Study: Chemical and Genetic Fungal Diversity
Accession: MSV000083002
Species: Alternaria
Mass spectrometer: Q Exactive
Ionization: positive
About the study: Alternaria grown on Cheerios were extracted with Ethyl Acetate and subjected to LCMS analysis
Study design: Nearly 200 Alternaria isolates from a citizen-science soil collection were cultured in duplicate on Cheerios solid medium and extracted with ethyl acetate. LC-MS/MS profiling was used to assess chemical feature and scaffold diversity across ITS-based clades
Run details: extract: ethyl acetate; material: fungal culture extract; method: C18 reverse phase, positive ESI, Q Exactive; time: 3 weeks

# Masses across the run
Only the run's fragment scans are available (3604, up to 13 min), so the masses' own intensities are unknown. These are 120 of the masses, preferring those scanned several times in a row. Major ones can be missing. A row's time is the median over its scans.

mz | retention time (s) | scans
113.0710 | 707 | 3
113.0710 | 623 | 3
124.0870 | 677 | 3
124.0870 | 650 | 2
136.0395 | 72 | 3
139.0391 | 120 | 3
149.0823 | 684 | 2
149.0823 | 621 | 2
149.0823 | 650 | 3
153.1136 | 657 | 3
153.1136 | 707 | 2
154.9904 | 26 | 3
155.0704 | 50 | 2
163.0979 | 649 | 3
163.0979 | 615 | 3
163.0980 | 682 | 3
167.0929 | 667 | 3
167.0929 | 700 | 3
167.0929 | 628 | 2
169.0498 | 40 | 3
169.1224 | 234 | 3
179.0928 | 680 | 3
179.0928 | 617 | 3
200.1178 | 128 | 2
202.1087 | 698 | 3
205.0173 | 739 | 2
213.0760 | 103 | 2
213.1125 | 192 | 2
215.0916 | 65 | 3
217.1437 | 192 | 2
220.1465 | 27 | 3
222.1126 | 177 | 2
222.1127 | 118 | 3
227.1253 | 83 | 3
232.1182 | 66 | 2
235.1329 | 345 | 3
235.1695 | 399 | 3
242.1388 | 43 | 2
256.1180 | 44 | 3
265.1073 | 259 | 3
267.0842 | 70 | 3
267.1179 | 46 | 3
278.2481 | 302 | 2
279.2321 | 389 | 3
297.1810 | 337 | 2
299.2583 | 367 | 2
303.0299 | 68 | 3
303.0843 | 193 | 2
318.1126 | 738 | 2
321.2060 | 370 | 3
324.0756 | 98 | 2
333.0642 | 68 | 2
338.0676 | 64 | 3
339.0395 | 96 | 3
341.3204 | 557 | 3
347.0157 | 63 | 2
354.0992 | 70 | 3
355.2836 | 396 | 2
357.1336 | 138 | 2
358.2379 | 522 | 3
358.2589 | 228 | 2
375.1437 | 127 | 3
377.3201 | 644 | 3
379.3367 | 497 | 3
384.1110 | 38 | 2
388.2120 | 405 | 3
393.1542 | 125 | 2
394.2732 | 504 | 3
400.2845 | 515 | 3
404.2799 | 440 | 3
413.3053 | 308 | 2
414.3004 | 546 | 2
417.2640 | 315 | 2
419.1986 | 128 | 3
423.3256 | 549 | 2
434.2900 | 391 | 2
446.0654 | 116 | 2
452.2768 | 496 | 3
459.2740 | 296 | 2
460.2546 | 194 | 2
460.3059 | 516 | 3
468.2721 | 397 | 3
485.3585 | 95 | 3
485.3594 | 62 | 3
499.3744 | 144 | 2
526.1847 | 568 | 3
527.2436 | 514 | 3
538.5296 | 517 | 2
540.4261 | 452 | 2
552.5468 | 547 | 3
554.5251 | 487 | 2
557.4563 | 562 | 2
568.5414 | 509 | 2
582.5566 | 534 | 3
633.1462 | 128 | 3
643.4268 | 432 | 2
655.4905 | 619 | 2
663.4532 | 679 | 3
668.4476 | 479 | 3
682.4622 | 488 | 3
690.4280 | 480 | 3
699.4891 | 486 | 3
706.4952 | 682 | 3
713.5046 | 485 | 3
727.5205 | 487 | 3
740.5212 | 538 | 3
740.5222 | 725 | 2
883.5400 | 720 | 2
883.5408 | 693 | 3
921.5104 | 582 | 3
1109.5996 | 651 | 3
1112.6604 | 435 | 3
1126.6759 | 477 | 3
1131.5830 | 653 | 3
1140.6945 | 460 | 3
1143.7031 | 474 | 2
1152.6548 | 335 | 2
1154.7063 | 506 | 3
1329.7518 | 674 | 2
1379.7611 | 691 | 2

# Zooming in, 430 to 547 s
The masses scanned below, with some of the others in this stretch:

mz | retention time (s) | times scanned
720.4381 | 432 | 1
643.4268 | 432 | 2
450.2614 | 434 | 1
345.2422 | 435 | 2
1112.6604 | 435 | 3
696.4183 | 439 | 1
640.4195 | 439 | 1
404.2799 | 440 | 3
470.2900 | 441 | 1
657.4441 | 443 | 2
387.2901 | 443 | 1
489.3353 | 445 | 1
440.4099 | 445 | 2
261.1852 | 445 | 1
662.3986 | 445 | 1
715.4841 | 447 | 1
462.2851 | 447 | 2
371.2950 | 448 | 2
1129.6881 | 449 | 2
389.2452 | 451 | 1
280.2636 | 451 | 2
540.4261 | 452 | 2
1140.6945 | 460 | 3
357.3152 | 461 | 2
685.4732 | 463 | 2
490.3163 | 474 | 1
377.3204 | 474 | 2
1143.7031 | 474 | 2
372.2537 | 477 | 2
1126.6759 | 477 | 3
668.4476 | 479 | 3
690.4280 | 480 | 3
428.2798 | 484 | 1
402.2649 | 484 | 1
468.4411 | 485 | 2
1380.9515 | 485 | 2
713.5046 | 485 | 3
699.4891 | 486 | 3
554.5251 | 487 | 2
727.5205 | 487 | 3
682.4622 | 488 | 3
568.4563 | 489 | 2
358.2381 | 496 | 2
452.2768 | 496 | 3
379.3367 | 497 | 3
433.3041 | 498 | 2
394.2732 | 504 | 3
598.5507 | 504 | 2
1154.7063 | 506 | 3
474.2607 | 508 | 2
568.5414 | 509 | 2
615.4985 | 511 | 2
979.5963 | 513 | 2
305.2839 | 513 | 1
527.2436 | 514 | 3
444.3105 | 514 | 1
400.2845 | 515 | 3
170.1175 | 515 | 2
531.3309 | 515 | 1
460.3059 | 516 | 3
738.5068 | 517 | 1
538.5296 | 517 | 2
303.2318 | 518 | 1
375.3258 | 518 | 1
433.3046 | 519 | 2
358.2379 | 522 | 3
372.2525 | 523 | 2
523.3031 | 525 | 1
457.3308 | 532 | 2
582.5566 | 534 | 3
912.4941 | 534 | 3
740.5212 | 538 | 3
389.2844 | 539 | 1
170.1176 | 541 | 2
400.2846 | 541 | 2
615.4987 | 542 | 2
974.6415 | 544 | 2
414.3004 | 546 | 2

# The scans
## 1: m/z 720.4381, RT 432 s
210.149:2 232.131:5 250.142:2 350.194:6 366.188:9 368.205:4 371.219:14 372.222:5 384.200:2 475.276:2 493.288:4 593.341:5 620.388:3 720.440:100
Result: Ion formula probably C36H63N3NaO10+.
Peaks: 210.149 C12H20NO2+; 232.131 C12H19NNaO2+; 250.142 C12H21NNaO3+; 350.194 C17H29NNaO5+; 368.205 C17H31NNaO6+; 384.200 C17H31NNaO7+; 493.288 C24H42N2NaO7+; 720.440 precursor

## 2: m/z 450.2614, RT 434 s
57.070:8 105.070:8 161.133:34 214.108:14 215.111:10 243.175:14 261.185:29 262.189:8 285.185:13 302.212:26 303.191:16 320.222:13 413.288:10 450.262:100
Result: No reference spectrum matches. No formula scored well. Low-mass fragments fit 161.133 C12H17+, 105.070 C8H9+, 57.070 C4H9+.

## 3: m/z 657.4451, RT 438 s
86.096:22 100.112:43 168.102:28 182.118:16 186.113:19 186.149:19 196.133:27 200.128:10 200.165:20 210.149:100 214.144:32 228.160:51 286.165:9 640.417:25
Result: C33H61N4O9+; most likely C33H57N3O9 as [M+NH4]+. No structure assigned. Class: Peptidomimetics.
Peaks: 86.096 C5H12N+; 100.112 C6H14N+; 168.102 C9H14NO2+; 182.118 C10H16NO2+; 186.113 C9H16NO3+; 186.149 C10H20NO2+; 196.133 C11H18NO2+; 200.128 C10H18NO3+; 200.165 C11H22NO2+; 210.149 C12H20NO2+; 214.144 C11H20NO3+; 228.160 C12H22NO3+; 286.165 C14H24NO5+; 640.417 C33H58N3O9+ loss of NH3
Possible structures for C33H57N3O9 [M+NH4]+ (probability): Enniatin B, CC(C)C1OC(=O)C(C(C)C)N(C)C(=O)C(C(C)C)OC(=O)C(C(C)C)N(C)C(=O)C(C(C)C)OC(=O)C(C(C)C)N(C)C1=O (0.13); CCC(C)C1C(=O)OC(C(C)C)C(=O)N(C)C(C(C)C)C(=O)OC(C(C)C)C(=O)N(C)C(CC)C(=O)OC(C(C)C)C(=O)N1C (in silico) (0.04); CCC(C)C1C(=O)OC(C(C)C)C(=O)N(C)C(C(C)CC)C(=O)OC(C(C)C)C(=O)N(C)C(C)C(=O)OC(C(C)C)C(=O)N1C (0.04); not listed (0.79)

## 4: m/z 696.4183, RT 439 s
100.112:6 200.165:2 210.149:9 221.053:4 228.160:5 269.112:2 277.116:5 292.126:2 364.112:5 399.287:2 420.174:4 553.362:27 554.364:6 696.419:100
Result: C37H59N3NaO8+; most likely C37H59N3O8 as [M+Na]+. No structure assigned.
Peaks: 100.112 C6H14N+; 200.165 C11H22NO2+; 210.149 C12H20NO2+; 221.053 C8H10N2NaO4+; 228.160 C12H22NO3+; 269.112 C10H18N2NaO5+; 277.116 C12H18N2NaO4+; 292.126 C12H19N3NaO4+; 420.174 C18H27N3NaO7+; 696.419 precursor
Possible structures for C37H59N3O8 [M+Na]+ (probability): Fusaristatin B, C=C1NC(=O)C(C)C(CCC(C)C(=O)C=CC(C)=CCCC(C)CCCCCC)OC(=O)C(CCCC(=O)O)NC(=O)C(C)CNC1=O (0.49); not listed (0.51)

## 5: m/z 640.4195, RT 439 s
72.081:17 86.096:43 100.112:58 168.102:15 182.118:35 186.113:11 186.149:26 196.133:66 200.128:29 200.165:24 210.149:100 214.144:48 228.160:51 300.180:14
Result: Comes out with scan 3, and the two masses fit one molecule, C33H57N3O9, as [M+NH4]+ there and [M+H]+ here. The ion is then C33H58N3O9+.
Peaks: 72.081 C4H10N+; 86.096 C5H12N+; 100.112 C6H14N+; 168.102 C9H14NO2+; 182.118 C10H16NO2+; 186.113 C9H16NO3+; 186.149 C10H20NO2+; 196.133 C11H18NO2+; 200.128 C10H18NO3+; 200.165 C11H22NO2+; 210.149 C12H20NO2+; 214.144 C11H20NO3+; 228.160 C12H22NO3+; 300.180 C15H26NO5+

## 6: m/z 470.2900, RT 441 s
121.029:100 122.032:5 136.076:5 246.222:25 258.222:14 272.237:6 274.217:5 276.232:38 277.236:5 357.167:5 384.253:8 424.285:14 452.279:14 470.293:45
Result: Ion formula probably C28H40NO5+.
Peaks: 121.029 C7H5O2+; 136.076 C8H10NO+; 246.222 C17H28N+; 258.222 C18H28N+; 272.237 C19H30N+; 274.217 C18H28NO+; 276.232 C18H30NO+; 384.253 C24H34NO3+ loss of C4H6O2; 424.285 C27H38NO3+ loss of CH2O2; 452.279 C28H38NO4+ loss of H2O; 470.293 precursor

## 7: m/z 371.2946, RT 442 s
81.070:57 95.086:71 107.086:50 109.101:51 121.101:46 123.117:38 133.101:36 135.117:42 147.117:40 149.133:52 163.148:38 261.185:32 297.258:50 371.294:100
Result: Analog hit: Beta-Boswellic acid | CC1CCC2(C)CCC3(C)C(=CCC4C5(C)CCC(O)C(C)(C(=O)O)C5CCC43C)C2C1C | [M+H-H2O]+ | delta -68.0626 | -C5H8. Ion formula C25H39O2+. The scaffold is a hypothesis.
Peaks: 81.070 C6H9+; 95.086 C7H11+; 107.086 C8H11+; 109.101 C8H13+; 123.117 C9H15+; 133.101 C10H13+; 135.117 C10H15+; 147.117 C11H15+; 149.133 C11H17+; 163.148 C12H19+; 261.185 C17H25O2+; 371.294 precursor

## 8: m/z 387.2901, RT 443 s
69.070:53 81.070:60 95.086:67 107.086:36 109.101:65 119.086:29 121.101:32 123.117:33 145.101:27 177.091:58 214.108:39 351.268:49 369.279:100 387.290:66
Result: The ion is C25H39O3+.
Peaks: 69.070 C5H9+; 81.070 C6H9+; 95.086 C7H11+; 107.086 C8H11+; 109.101 C8H13+; 119.086 C9H11+; 123.117 C9H15+; 145.101 C11H13+; 177.091 C11H13O2+; 351.268 C25H35O+ loss of 2 H2O; 369.279 C25H37O2+ loss of H2O; 387.290 precursor
Possible structures for C25H38O3 [M+H]+ (probability): 6-epi-ophiobolin C, CC(C)=CCCC(C)C1CCC2(C)CC3C(C(=O)CC3(C)O)C(C=O)=CCC12 (0.28); not listed (0.72)

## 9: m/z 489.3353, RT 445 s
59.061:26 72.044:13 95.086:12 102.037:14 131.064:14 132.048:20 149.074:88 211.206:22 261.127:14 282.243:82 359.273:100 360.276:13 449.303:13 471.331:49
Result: C25H49N2O5S+; most likely C25H48N2O5S as [M+H]+. No structure assigned.
Peaks: 59.061 C2H7N2+; 72.044 C3H6NO+; 95.086 C7H11+; 102.037 C4H8NS+; 131.064 C5H11N2S+; 132.048 C5H10NOS+; 149.074 C5H13N2OS+; 211.206 C14H27O+; 282.243 C17H32NO2+; 359.273 C19H39N2O2S+; 449.303 C22H45N2O5S+ loss of C3H4
Possible structures for C25H48N2O5S [M+H]+ (probability): CCCCCCCCCCCCCC(=O)SCCNC(=O)CCNC(=O)C(O)C(C)(C)CO (in silico) (0.12); not listed (0.88)

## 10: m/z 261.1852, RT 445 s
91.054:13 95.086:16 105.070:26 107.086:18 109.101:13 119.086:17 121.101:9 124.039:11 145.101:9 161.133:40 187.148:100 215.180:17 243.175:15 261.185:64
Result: The ion is C17H25O2+.
Peaks: 91.054 C7H7+; 95.086 C7H11+; 105.070 C8H9+; 107.086 C8H11+; 109.101 C8H13+; 119.086 C9H11+; 145.101 C11H13+; 161.133 C12H17+; 187.148 C14H19+ loss of C3H6O2; 215.180 C16H23+ loss of CH2O2; 243.175 C17H23O+ loss of H2O; 261.185 precursor

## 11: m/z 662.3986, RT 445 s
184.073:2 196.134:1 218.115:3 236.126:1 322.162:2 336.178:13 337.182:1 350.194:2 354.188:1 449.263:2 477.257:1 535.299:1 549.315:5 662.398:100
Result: Appears at about the same time as scan 3, and the two masses fit one molecule, C33H57N3O9, as [M+NH4]+ there and [M+Na]+ here. That would make the ion C33H57N3NaO9+.
Peaks: 196.134 C11H18NO2+; 218.115 C11H17NNaO2+; 236.126 C11H19NNaO3+; 449.263 C22H38N2NaO6+; 477.257 C23H38N2NaO7+; 662.398 precursor

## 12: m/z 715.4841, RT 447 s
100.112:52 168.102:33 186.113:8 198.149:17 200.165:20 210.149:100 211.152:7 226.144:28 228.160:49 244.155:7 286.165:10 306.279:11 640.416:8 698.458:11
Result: C36H67N4O10+; most likely C36H63N3O10 as [M+NH4]+. No structure assigned.
Peaks: 100.112 C6H14N+; 168.102 C9H14NO2+; 186.113 C9H16NO3+; 198.149 C11H20NO2+; 200.165 C11H22NO2+; 210.149 C12H20NO2+; 226.144 C12H20NO3+; 228.160 C12H22NO3+; 244.155 C12H22NO4+; 286.165 C14H24NO5+; 306.279 C20H36NO+; 640.416 C33H58N3O9+ loss of C3H9NO; 698.458 C36H64N3O10+ loss of NH3

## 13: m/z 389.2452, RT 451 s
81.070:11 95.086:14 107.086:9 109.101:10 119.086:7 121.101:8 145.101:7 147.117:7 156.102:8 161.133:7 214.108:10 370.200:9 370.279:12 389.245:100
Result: The ion is C25H34NaO2+. Class: Prenol lipids. Another ion of the same compound would help confirm this.
Peaks: 81.070 C6H9+; 95.086 C7H11+; 107.086 C8H11+; 109.101 C8H13+; 119.086 C9H11+; 145.101 C11H13+; 147.117 C11H15+; 161.133 C12H17+; 389.245 precursor

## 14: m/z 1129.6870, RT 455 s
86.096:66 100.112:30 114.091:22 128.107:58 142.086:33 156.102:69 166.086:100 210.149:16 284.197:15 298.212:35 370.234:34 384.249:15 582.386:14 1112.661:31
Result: C56H93N10O14+; most likely C56H89N9O14 as [M+NH4]+. No structure assigned. Class: Peptidomimetics.
Peaks: 86.096 C5H12N+; 100.112 C6H14N+; 114.091 C6H12NO+; 128.107 C7H14NO+; 142.086 C7H12NO2+; 156.102 C8H14NO2+; 166.086 C9H12NO2+; 210.149 C12H20NO2+; 284.197 C14H26N3O3+; 298.212 C15H28N3O3+; 370.234 C18H32N3O5+; 384.249 C19H34N3O5+; 1112.661 C56H90N9O14+ loss of NH3

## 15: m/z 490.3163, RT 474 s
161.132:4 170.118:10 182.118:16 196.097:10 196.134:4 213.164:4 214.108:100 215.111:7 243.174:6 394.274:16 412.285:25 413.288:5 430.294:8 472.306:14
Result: The ion is best explained as C28H44NO6+.
Peaks: 170.118 C9H16NO2+; 182.118 C10H16NO2+; 196.097 C10H14NO3+; 196.134 C11H18NO2+; 213.164 C16H21+; 214.108 C10H16NO4+; 243.174 C17H23O+; 394.274 C26H36NO2+; 412.285 C26H38NO3+ loss of C2H6O3; 430.294 C26H40NO4+ loss of C2H4O2; 472.306 C28H42NO5+ loss of H2O

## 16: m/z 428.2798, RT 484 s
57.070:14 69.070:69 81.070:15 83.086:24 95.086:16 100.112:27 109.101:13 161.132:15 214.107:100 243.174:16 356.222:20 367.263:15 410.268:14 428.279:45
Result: The ion is C26H38NO4+.
Peaks: 57.070 C4H9+; 69.070 C5H9+; 81.070 C6H9+; 83.086 C6H11+; 95.086 C7H11+; 100.112 C6H14N+; 109.101 C8H13+; 161.132 C12H17+; 214.107 C10H16NO4+; 243.174 C17H23O+; 356.222 C22H30NO3+ loss of C4H8O; 367.263 C25H35O2+ loss of CH3NO2; 410.268 C26H36NO3+ loss of H2O; 428.279 precursor

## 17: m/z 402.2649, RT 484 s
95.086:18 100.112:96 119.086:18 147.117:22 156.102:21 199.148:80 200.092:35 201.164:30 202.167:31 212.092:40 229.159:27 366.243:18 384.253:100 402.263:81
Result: C24H36NO4+; most likely C24H35NO4 as [M+H]+. No structure assigned.
Peaks: 95.086 C7H11+; 100.112 C6H14N+; 119.086 C9H11+; 147.117 C11H15+; 156.102 C8H14NO2+; 199.148 C15H19+; 200.092 C9H14NO4+; 201.164 C15H21+; 212.092 C10H14NO4+; 229.159 C16H21O+; 366.243 C24H32NO2+ loss of 2 H2O; 384.253 C24H34NO3+ loss of H2O; 402.263 precursor

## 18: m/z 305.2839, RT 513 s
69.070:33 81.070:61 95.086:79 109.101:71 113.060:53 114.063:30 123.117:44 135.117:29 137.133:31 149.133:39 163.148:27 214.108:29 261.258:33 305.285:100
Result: The ion is C21H37O+.
Peaks: 69.070 C5H9+; 81.070 C6H9+; 95.086 C7H11+; 109.101 C8H13+; 123.117 C9H15+; 135.117 C10H15+; 137.133 C10H17+; 149.133 C11H17+; 163.148 C12H19+; 261.258 C19H33+ loss of C2H4O; 305.285 precursor
Possible structures for C21H36O [M+H]+ (probability): C=C1CCC2C(C)(C)CCCC2(C)C1CCC(C)CCC=O (0.15); C=CCCCC(C)(C=CC1CC(C)CCC1C(C)C)CC=O (0.08); C=C1CCC2C(C)(C)CCCC2(C)C1CCC(C)(C)CC=O (0.04); CC1CCC2C(C)(CCC3C(C)(C)CCCC32C)C1CC=O (in silico) (0.03); not listed (0.70)

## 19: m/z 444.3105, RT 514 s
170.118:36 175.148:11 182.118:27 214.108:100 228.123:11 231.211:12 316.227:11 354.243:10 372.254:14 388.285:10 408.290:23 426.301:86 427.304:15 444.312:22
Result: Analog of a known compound (CCC(C)c1c(O)c(C(=O)C2C3C(C)CC(C)CC3C=CC2C2(C)OC2C)c(O)n1C); mass difference +14.0157, +CH2. Ion C27H42NO4+, neutral C27H41NO4. Likely change: one more CH2 (methylated form or homolog). The link is tentative.
Peaks: 170.118 C9H16NO2+; 175.148 C13H19+; 182.118 C10H16NO2+; 214.108 C10H16NO4+; 228.123 C11H18NO4+; 231.211 C17H27+; 316.227 C20H30NO2+; 354.243 C23H32NO2+ loss of C4H10O2; 372.254 C23H34NO3+ loss of C4H8O; 388.285 C24H38NO3+ loss of C3H4O; 408.290 C27H38NO2+ loss of 2 H2O; 426.301 C27H40NO3+ loss of H2O; 444.312 precursor

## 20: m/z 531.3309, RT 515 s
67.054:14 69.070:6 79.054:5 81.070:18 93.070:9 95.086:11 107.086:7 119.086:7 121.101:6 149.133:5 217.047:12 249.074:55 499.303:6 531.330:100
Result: C29H48NaO7+; most likely C29H48O7 as [M+Na]+. No structure assigned.
Peaks: 67.054 C5H7+; 69.070 C5H9+; 79.054 C6H7+; 81.070 C6H9+; 93.070 C7H9+; 95.086 C7H11+; 107.086 C8H11+; 119.086 C9H11+; 149.133 C11H17+; 217.047 C10H10NaO4+; 249.074 C11H14NaO5+; 499.303 C28H44NaO6+ loss of CH4O; 531.330 precursor

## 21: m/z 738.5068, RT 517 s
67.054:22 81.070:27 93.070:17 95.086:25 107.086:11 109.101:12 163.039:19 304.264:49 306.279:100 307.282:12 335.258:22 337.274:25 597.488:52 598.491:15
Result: PE 36:5, C41H72NO8P, [M+H]+; phosphatidylethanolamine by its class-specific fragments.
Peaks: 67.054 C5H7+; 81.070 C6H9+; 93.070 C7H9+; 95.086 C7H11+; 107.086 C8H11+; 109.101 C8H13+; 163.039 C9H7O3+; 304.264 C20H34NO+; 306.279 C20H36NO+; 335.258 C21H35O3+; 337.274 C21H37O3+; 597.488 C39H65O4+

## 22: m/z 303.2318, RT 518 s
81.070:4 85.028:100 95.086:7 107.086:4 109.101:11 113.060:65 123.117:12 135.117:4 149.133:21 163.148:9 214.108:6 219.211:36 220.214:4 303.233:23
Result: The ion is C20H31O2+.
Peaks: 85.028 C4H5O2+; 95.086 C7H11+; 107.086 C8H11+; 109.101 C8H13+; 113.060 C6H9O2+; 123.117 C9H15+; 149.133 C11H17+; 163.148 C12H19+; 219.211 C16H27+ loss of C4H4O2; 303.233 precursor

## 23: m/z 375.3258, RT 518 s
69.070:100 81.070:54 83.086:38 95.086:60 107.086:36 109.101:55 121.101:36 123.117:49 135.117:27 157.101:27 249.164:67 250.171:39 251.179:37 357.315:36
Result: The ion is C25H43O2+. Class: Prenol lipids.
Peaks: 69.070 C5H9+; 81.070 C6H9+; 83.086 C6H11+; 95.086 C7H11+; 107.086 C8H11+; 109.101 C8H13+; 123.117 C9H15+; 135.117 C10H15+; 157.101 C12H13+; 357.315 C25H41O+ loss of H2O

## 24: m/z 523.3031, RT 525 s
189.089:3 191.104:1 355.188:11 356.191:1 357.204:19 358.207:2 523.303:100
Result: C30H44NaO6+; most likely C30H44O6 as [M+Na]+. No structure assigned.
Peaks: 189.089 C10H14NaO2+; 191.104 C10H16NaO2+; 355.188 C20H28NaO4+; 357.204 C20H30NaO4+; 523.303 precursor

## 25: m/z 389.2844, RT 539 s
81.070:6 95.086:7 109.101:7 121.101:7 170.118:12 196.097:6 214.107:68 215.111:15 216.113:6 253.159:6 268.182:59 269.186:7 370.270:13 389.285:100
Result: Ion formula probably C28H37O+. Another ion of the same compound would help confirm this.

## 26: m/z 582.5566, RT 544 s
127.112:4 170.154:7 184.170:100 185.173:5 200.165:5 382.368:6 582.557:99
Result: Ion formula probably C35H72N3O3+. This scan alone may not settle the call.
Peaks: 127.112 C8H15O+; 170.154 C10H20NO+; 184.170 C11H22NO+; 200.165 C11H22NO2+; 382.368 C24H48NO2+; 582.557 precursor

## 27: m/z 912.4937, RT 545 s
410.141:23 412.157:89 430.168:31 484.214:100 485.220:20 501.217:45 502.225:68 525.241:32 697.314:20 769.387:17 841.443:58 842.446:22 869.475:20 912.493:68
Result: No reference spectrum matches. No formula scored well.

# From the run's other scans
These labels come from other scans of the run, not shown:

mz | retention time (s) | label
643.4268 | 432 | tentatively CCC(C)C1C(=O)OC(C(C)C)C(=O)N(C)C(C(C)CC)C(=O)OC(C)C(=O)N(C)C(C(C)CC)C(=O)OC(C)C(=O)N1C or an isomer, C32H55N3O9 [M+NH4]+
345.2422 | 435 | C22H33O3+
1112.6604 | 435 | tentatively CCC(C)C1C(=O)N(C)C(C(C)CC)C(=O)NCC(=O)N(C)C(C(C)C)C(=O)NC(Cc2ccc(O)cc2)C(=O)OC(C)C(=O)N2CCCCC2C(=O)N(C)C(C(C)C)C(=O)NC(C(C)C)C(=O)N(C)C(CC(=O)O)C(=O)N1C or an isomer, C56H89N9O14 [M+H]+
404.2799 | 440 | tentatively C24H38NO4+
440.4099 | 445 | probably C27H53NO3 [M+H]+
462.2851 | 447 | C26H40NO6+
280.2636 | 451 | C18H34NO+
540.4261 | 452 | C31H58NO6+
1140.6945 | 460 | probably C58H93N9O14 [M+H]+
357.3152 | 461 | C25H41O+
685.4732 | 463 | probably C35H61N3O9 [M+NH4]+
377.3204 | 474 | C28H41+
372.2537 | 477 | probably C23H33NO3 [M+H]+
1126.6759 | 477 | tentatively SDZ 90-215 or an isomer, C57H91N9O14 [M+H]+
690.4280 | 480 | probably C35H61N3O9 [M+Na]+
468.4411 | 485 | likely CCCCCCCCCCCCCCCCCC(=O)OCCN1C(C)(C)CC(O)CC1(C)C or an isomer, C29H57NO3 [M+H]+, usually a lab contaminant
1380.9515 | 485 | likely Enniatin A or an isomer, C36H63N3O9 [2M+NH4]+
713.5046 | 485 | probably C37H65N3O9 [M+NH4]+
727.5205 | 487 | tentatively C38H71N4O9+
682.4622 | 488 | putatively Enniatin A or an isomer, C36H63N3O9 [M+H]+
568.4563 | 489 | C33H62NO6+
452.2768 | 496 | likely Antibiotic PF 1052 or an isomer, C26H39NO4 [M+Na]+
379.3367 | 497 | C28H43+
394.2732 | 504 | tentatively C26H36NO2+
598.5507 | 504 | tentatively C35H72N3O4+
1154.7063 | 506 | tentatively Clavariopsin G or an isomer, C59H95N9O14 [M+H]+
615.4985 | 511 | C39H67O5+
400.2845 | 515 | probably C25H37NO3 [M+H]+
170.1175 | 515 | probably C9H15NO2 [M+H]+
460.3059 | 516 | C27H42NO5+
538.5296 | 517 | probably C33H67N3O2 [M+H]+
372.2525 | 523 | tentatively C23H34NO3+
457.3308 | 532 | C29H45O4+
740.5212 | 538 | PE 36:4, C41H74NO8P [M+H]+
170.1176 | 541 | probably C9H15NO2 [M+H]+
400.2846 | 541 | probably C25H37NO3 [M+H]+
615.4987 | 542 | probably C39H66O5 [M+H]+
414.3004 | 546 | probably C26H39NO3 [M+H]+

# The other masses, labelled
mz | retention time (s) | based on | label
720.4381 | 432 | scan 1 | tentatively C36H63N3NaO10+
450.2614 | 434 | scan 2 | unknown
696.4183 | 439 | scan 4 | probably C37H59N3O8 [M+Na]+
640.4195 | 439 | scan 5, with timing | probably [M+H]+ of the molecule that gives 657.4441 (C33H57N3O9)
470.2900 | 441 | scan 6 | tentatively C28H40NO5+
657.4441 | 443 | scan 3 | probably C33H57N3O9 [M+NH4]+
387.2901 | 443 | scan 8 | C25H39O3+
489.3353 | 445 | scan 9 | probably C25H48N2O5S [M+H]+
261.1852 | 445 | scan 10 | C17H25O2+
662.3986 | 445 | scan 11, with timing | probably [M+Na]+ of the molecule that gives 657.4441 (C33H57N3O9)
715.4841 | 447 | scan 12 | probably C36H63N3O10 [M+NH4]+
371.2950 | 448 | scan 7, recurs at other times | C25H39O2+ (perhaps background, or a peak's tail)
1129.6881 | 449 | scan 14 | probably C56H89N9O14 [M+NH4]+
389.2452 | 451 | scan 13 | probably C25H34NaO2+
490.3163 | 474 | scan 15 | C28H44NO6+
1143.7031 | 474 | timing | probably [M+NH4]+ of the molecule that gives 1126.6759 (tentatively SDZ 90-215 or an isomer)
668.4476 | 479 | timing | probably [M+H]+ of the molecule that gives 690.4280 (C35H61N3O9)
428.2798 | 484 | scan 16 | C26H38NO4+
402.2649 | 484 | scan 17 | probably C24H35NO4 [M+H]+
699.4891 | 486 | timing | probably [M+NH4]+ of the molecule that gives 682.4622 (putatively Enniatin A or an isomer)
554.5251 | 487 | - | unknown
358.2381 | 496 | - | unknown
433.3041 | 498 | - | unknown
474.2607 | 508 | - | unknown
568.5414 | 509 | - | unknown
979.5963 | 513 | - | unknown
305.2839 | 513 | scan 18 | C21H37O+
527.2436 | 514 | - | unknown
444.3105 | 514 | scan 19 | C27H42NO4+
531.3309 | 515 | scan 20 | probably C29H48O7 [M+Na]+
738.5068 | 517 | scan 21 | PE 36:5, C41H72NO8P [M+H]+
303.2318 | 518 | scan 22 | C20H31O2+
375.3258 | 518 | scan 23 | C25H43O2+
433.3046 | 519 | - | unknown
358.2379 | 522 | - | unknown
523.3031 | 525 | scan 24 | probably C30H44O6 [M+Na]+
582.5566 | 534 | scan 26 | tentatively C35H72N3O3+
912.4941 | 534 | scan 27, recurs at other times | unknown (perhaps background, or a peak's tail)
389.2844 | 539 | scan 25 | tentatively C28H37O+
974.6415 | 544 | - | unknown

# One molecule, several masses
- At 443 s, 3 masses probably come from one molecule, C33H57N3O9: 657.4441 [M+NH4]+, 640.4195 [M+H]+ and 662.3986 [M+Na]+.
- At 477 s, 2 masses probably come from one molecule, tentatively SDZ 90-215 or an isomer (C57H91N9O14): 1126.6759 [M+H]+ and 1143.7031 [M+NH4]+.
- At 480 s, 2 masses probably come from one molecule, C35H61N3O9: 690.4280 [M+Na]+ and 668.4476 [M+H]+.
- At 488 s, 2 masses probably come from one molecule, putatively Enniatin A or an isomer (C36H63N3O9): 682.4622 [M+H]+ and 699.4891 [M+NH4]+.